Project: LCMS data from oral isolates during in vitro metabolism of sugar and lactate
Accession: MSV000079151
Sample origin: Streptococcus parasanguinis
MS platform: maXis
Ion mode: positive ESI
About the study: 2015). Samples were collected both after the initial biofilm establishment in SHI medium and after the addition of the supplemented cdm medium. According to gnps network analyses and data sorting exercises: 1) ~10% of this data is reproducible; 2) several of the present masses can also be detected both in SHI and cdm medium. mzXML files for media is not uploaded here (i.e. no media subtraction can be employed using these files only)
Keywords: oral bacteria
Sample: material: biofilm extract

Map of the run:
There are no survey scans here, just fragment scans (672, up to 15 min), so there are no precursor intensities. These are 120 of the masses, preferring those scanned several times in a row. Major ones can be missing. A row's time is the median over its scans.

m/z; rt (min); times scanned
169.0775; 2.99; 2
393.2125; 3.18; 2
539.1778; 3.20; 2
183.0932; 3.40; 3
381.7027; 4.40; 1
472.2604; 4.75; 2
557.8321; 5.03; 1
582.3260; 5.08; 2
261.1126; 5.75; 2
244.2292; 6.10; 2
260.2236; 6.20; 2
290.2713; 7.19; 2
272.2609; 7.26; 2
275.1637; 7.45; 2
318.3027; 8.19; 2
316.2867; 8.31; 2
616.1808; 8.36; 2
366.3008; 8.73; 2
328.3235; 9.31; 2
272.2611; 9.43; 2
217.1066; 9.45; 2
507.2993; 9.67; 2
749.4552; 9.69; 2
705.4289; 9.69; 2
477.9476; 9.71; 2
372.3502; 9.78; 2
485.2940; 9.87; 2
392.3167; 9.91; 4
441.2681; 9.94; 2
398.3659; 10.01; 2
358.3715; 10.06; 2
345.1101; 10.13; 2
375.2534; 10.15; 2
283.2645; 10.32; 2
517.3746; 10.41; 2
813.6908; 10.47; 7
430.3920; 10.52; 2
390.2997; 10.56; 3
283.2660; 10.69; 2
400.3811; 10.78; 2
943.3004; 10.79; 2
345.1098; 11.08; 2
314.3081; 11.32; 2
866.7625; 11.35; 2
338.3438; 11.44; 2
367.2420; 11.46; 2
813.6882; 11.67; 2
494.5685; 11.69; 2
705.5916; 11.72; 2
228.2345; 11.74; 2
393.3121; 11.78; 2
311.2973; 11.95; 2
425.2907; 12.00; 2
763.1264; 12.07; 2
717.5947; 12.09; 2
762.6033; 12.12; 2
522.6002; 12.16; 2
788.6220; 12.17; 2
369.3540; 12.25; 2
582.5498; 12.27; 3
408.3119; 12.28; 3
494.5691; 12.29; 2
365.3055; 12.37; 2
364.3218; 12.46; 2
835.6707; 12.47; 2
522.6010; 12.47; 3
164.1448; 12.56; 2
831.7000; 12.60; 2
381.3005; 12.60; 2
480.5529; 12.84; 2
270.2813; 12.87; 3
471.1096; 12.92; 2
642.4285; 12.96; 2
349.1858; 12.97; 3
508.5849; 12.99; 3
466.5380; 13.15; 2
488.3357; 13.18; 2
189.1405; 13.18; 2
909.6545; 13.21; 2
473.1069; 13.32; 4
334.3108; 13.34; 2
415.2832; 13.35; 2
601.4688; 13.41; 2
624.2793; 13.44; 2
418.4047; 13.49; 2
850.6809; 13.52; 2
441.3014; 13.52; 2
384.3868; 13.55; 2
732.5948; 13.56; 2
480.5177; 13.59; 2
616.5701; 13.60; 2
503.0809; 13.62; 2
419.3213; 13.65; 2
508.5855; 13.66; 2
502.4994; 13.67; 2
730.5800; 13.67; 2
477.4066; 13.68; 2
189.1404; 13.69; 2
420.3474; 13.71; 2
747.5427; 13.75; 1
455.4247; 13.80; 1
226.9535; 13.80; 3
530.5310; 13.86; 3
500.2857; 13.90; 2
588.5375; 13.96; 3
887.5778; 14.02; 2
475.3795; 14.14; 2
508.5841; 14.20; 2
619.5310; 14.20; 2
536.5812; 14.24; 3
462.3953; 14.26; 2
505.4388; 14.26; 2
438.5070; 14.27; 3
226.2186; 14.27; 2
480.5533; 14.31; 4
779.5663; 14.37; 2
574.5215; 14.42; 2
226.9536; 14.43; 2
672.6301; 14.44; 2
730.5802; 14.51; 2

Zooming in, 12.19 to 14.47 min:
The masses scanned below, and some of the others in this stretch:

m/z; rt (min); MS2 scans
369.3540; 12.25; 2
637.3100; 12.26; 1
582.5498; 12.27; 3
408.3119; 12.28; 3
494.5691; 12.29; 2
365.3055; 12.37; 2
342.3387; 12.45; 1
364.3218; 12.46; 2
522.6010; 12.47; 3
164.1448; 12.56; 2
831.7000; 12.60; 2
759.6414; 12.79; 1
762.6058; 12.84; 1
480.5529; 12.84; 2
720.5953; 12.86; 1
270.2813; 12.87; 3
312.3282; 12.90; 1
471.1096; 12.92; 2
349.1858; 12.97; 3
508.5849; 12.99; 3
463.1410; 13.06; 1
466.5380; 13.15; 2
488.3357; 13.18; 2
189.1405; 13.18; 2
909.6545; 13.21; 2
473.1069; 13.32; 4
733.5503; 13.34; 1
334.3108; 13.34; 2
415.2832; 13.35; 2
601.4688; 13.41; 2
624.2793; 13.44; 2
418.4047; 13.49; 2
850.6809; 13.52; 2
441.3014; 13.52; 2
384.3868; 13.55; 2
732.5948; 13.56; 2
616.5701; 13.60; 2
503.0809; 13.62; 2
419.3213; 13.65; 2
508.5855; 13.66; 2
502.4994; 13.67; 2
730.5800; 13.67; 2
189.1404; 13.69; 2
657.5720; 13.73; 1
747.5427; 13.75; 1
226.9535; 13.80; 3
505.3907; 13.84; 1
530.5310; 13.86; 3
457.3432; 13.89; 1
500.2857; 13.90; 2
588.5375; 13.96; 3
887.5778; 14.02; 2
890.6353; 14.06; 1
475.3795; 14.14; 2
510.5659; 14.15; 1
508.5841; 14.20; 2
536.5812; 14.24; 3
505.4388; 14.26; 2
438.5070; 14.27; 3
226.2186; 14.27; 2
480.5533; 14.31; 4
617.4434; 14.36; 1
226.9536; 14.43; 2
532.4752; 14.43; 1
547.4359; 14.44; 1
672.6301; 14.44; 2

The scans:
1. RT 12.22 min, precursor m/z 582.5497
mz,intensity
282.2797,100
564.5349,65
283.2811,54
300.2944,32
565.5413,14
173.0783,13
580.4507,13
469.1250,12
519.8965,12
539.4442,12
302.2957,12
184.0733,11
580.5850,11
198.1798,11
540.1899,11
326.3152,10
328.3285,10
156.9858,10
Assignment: Mass differences fit H2O to 564.5349. Fragment formulas: 564.5349 C36H70NO3+, 282.2797 C18H36NO+. Probably Cer 36:1;O3, C36H71NO4, as [M+H]+.

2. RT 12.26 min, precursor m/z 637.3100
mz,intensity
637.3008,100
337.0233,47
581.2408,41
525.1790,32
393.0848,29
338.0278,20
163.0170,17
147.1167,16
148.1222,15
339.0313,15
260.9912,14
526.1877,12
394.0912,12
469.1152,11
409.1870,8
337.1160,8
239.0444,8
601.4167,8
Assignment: Mass differences fit C4H8 to 581.2408. Likely formula C33H50O8P2 ([M+H]+, ion C33H51O8P2+). This scan alone may not settle the call. Estimated probability 0.74.
Structure candidates for C33H50O8P2 [M+H]+, most likely first: 0.35 CC(C)(C)c1ccc(OP2(=O)OCC3(CO2)COP(=O)(Oc2ccc(C(C)(C)C)cc2C(C)(C)C)OC3)c(C(C)(C)C)c1; 0.65 other

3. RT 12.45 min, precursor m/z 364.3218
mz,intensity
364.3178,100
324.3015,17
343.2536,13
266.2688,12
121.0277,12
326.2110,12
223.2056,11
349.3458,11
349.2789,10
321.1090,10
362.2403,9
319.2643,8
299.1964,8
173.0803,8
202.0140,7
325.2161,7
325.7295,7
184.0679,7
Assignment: Mass differences fit C2H7N to 319.2643. Best ion formula, uncertain: C21H43NNaO2+. Another ion of the same compound would help confirm this.

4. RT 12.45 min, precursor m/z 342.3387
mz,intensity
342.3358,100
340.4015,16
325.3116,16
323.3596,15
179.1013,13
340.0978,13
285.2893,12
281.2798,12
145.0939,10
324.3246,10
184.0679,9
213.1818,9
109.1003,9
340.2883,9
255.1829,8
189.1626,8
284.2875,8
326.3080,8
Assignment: Mass differences fit NH3 to 325.3116, H2O to 324.3246. Peaks explained: 325.3116 C21H41O2+, 324.3246 C21H42NO+. Best ion formula, uncertain: C21H44NO2+.

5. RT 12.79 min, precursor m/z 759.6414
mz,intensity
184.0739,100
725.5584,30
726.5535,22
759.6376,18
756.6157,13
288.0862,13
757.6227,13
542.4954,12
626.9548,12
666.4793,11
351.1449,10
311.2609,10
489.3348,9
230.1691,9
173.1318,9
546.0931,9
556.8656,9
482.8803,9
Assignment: Peaks explained: 489.3348 C26H50O6P+, 173.1318 C13H17+. Probably SM 38:1;O2, C43H87N2O6P, as [M+H]+.

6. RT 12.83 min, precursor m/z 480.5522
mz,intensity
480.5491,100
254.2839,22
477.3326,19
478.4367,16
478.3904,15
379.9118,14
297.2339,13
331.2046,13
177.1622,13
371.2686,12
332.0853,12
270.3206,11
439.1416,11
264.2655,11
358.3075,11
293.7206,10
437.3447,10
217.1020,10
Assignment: Best ion formula, uncertain: C33H70N+.

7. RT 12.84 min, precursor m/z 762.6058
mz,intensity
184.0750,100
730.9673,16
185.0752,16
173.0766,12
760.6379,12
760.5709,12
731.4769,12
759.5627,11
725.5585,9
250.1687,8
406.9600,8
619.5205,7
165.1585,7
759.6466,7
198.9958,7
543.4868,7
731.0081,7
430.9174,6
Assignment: Assigned product ions: 619.5205 C39H72O3P+, 543.4868 C33H68O3P+. Best ion formula, uncertain: C42H85NO8P+. Estimated probability 0.74. Class: Glycerophospholipids.

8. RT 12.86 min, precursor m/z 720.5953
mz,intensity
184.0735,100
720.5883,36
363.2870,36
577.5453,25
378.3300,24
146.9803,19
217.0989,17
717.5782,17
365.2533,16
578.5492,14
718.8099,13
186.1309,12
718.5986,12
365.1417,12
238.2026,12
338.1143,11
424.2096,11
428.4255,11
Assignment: Fragments: 578.5492 C37H72NO3+, 363.2870 C23H39O3+. Probably PC O-32:0, C40H82NO7P, as [M+H]+. Estimated probability 0.74.

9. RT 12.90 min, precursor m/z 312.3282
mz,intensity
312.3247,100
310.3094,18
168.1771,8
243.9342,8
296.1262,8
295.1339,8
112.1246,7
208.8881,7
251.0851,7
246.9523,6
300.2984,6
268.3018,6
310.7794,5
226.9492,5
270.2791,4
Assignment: Mass differences fit C3H6 to 270.2791. Best ion formula, uncertain: C20H42NO+. This scan alone may not settle the call.

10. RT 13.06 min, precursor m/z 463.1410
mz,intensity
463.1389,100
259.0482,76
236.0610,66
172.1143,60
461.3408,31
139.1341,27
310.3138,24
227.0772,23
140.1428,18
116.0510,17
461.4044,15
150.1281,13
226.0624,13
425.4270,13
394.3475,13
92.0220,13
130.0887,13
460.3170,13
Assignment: By mass alone: 150.1281 C10H16N+, 140.1428 C9H18N+.

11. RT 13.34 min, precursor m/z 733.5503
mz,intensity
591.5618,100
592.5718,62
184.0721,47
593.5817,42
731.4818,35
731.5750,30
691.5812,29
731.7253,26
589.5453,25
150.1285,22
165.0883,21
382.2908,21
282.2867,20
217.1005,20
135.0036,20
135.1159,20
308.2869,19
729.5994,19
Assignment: Best ion formula, uncertain: C39H78N2O8P+. Another ion of the same compound would help confirm this.

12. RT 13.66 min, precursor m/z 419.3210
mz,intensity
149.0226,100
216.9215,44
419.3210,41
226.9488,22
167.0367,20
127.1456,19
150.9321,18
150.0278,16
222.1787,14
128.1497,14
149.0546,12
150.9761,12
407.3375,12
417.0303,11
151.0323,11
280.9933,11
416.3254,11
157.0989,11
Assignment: Best ion formula, uncertain: C26H43O4+. This scan alone may not settle the call. Much of the strong signal is not assigned to this ion.

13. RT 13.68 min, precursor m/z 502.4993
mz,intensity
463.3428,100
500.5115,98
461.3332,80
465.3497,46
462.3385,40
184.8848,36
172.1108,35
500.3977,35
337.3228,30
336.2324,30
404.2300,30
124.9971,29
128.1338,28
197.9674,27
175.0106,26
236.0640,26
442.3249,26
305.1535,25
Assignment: Best ion formula, uncertain: C32H65NNaO+. Another ion of the same compound would help confirm this. Much of the strong signal is not assigned to this ion.

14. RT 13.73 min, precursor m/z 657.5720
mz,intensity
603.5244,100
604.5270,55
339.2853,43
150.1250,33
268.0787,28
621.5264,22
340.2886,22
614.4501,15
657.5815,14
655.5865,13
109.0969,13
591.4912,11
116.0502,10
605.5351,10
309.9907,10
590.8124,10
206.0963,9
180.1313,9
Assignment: Best ion formula, uncertain: C39H77O7+. This scan alone may not settle the call. Estimated probability 0.78.

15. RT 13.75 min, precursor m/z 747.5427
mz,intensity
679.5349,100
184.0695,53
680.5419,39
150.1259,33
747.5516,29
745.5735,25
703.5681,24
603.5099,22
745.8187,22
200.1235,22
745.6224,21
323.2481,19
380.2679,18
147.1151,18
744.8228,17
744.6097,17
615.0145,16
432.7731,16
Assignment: Not annotated.

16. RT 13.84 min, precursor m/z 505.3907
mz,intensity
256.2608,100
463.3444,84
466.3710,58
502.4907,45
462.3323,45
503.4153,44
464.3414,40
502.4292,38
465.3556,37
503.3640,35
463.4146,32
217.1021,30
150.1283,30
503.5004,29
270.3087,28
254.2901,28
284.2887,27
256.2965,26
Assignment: Mass differences fit C3H6 to 463.3444. By mass alone: 150.1283 C10H16N+.

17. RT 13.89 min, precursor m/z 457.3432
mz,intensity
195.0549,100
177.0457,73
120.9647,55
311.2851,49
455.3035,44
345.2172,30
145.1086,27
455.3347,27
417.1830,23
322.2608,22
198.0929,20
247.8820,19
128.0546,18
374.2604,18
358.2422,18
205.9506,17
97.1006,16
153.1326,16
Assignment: Mass differences fit C6H10O4 to 311.2851. By mass alone: 97.1006 C7H13+.

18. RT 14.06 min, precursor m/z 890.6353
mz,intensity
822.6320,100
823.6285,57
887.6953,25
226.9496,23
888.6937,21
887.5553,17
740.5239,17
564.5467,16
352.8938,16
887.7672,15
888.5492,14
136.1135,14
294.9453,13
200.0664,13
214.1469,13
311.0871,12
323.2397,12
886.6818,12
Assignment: By mass alone: 136.1135 C9H14N+.

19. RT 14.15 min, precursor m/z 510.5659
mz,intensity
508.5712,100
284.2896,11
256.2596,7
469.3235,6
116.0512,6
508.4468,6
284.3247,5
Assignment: Best ion formula, uncertain: C34H72NO+. This scan alone may not settle the call. Much of the strong signal is not assigned to this ion.

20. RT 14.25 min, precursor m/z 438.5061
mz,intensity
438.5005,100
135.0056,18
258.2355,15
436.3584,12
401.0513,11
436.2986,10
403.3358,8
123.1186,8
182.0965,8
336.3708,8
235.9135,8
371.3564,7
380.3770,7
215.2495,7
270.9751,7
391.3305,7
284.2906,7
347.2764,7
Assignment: Best ion formula, uncertain: C30H64N+. This scan alone may not settle the call.

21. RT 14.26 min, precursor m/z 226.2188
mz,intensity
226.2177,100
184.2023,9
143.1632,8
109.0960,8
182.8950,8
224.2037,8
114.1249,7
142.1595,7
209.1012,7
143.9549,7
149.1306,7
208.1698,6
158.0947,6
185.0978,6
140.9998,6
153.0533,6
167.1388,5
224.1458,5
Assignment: Best ion formula, uncertain: C14H28NO+. This scan alone may not settle the call.

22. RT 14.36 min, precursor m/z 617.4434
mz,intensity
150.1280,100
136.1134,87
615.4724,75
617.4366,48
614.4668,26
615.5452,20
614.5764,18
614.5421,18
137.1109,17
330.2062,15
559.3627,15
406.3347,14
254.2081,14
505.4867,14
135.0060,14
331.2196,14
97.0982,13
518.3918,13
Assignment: By mass alone: 150.1280 C10H16N+, 136.1134 C9H14N+.

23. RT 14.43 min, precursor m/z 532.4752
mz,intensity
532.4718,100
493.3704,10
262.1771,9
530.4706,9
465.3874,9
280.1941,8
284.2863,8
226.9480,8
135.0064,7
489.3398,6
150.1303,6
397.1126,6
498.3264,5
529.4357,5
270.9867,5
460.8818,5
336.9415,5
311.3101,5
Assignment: Best ion formula, uncertain: C32H63NNaO3+. Another ion of the same compound would help confirm this.

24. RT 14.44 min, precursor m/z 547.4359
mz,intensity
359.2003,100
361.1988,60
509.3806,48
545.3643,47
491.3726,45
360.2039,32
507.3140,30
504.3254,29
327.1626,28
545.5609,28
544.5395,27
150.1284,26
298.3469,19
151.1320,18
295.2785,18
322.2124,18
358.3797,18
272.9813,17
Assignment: Mass differences fit C4H8 to 491.3726. By mass alone: 150.1284 C10H16N+.

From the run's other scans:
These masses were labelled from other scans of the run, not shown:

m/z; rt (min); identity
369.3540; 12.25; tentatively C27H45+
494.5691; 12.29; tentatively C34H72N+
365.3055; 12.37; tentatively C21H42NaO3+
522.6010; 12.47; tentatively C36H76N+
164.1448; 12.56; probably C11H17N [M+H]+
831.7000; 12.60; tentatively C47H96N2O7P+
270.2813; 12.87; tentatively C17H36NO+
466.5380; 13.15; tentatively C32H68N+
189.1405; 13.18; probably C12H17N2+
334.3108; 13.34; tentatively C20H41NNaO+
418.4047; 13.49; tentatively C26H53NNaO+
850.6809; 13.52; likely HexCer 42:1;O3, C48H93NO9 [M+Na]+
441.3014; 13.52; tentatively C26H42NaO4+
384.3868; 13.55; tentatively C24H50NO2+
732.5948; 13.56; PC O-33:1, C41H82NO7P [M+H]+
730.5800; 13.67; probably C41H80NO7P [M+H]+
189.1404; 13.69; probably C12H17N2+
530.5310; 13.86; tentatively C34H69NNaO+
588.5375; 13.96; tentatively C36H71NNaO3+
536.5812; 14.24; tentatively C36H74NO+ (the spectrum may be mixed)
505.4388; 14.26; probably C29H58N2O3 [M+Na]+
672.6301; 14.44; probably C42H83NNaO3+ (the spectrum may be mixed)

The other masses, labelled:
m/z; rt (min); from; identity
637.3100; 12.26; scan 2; probably C33H50O8P2 [M+H]+
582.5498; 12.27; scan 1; likely Cer 36:1;O3, C36H71NO4 [M+H]+
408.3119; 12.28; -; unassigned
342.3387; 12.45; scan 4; tentatively C21H44NO2+
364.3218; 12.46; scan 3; tentatively C21H43NNaO2+
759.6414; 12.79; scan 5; likely SM 38:1;O2, C43H87N2O6P [M+H]+
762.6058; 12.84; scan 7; tentatively C42H85NO8P+
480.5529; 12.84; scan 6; tentatively C33H70N+
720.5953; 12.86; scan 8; likely PC O-32:0, C40H82NO7P [M+H]+
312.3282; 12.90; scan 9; tentatively C20H42NO+
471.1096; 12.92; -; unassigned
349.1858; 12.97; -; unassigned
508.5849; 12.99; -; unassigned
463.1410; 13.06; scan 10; unassigned
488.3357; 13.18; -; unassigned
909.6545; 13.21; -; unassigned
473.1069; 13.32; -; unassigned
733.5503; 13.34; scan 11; tentatively C39H78N2O8P+
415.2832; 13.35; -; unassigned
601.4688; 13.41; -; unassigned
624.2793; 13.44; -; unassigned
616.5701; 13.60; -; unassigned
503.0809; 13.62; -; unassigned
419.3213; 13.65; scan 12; tentatively C26H43O4+ (the spectrum may be mixed)
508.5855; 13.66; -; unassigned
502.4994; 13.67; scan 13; tentatively C32H65NNaO+ (the spectrum may be mixed)
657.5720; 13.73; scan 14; tentatively C39H77O7+
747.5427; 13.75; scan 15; unassigned
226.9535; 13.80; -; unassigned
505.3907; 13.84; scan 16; unassigned
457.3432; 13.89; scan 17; unassigned
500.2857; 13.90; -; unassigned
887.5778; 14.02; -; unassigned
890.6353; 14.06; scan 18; unassigned
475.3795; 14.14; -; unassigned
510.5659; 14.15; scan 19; tentatively C34H72NO+ (the spectrum may be mixed)
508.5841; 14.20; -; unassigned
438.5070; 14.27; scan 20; tentatively C30H64N+
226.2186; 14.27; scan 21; tentatively C14H28NO+
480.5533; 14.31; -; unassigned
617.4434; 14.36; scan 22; unassigned
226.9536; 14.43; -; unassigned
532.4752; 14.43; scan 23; tentatively C32H63NNaO3+
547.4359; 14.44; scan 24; unassigned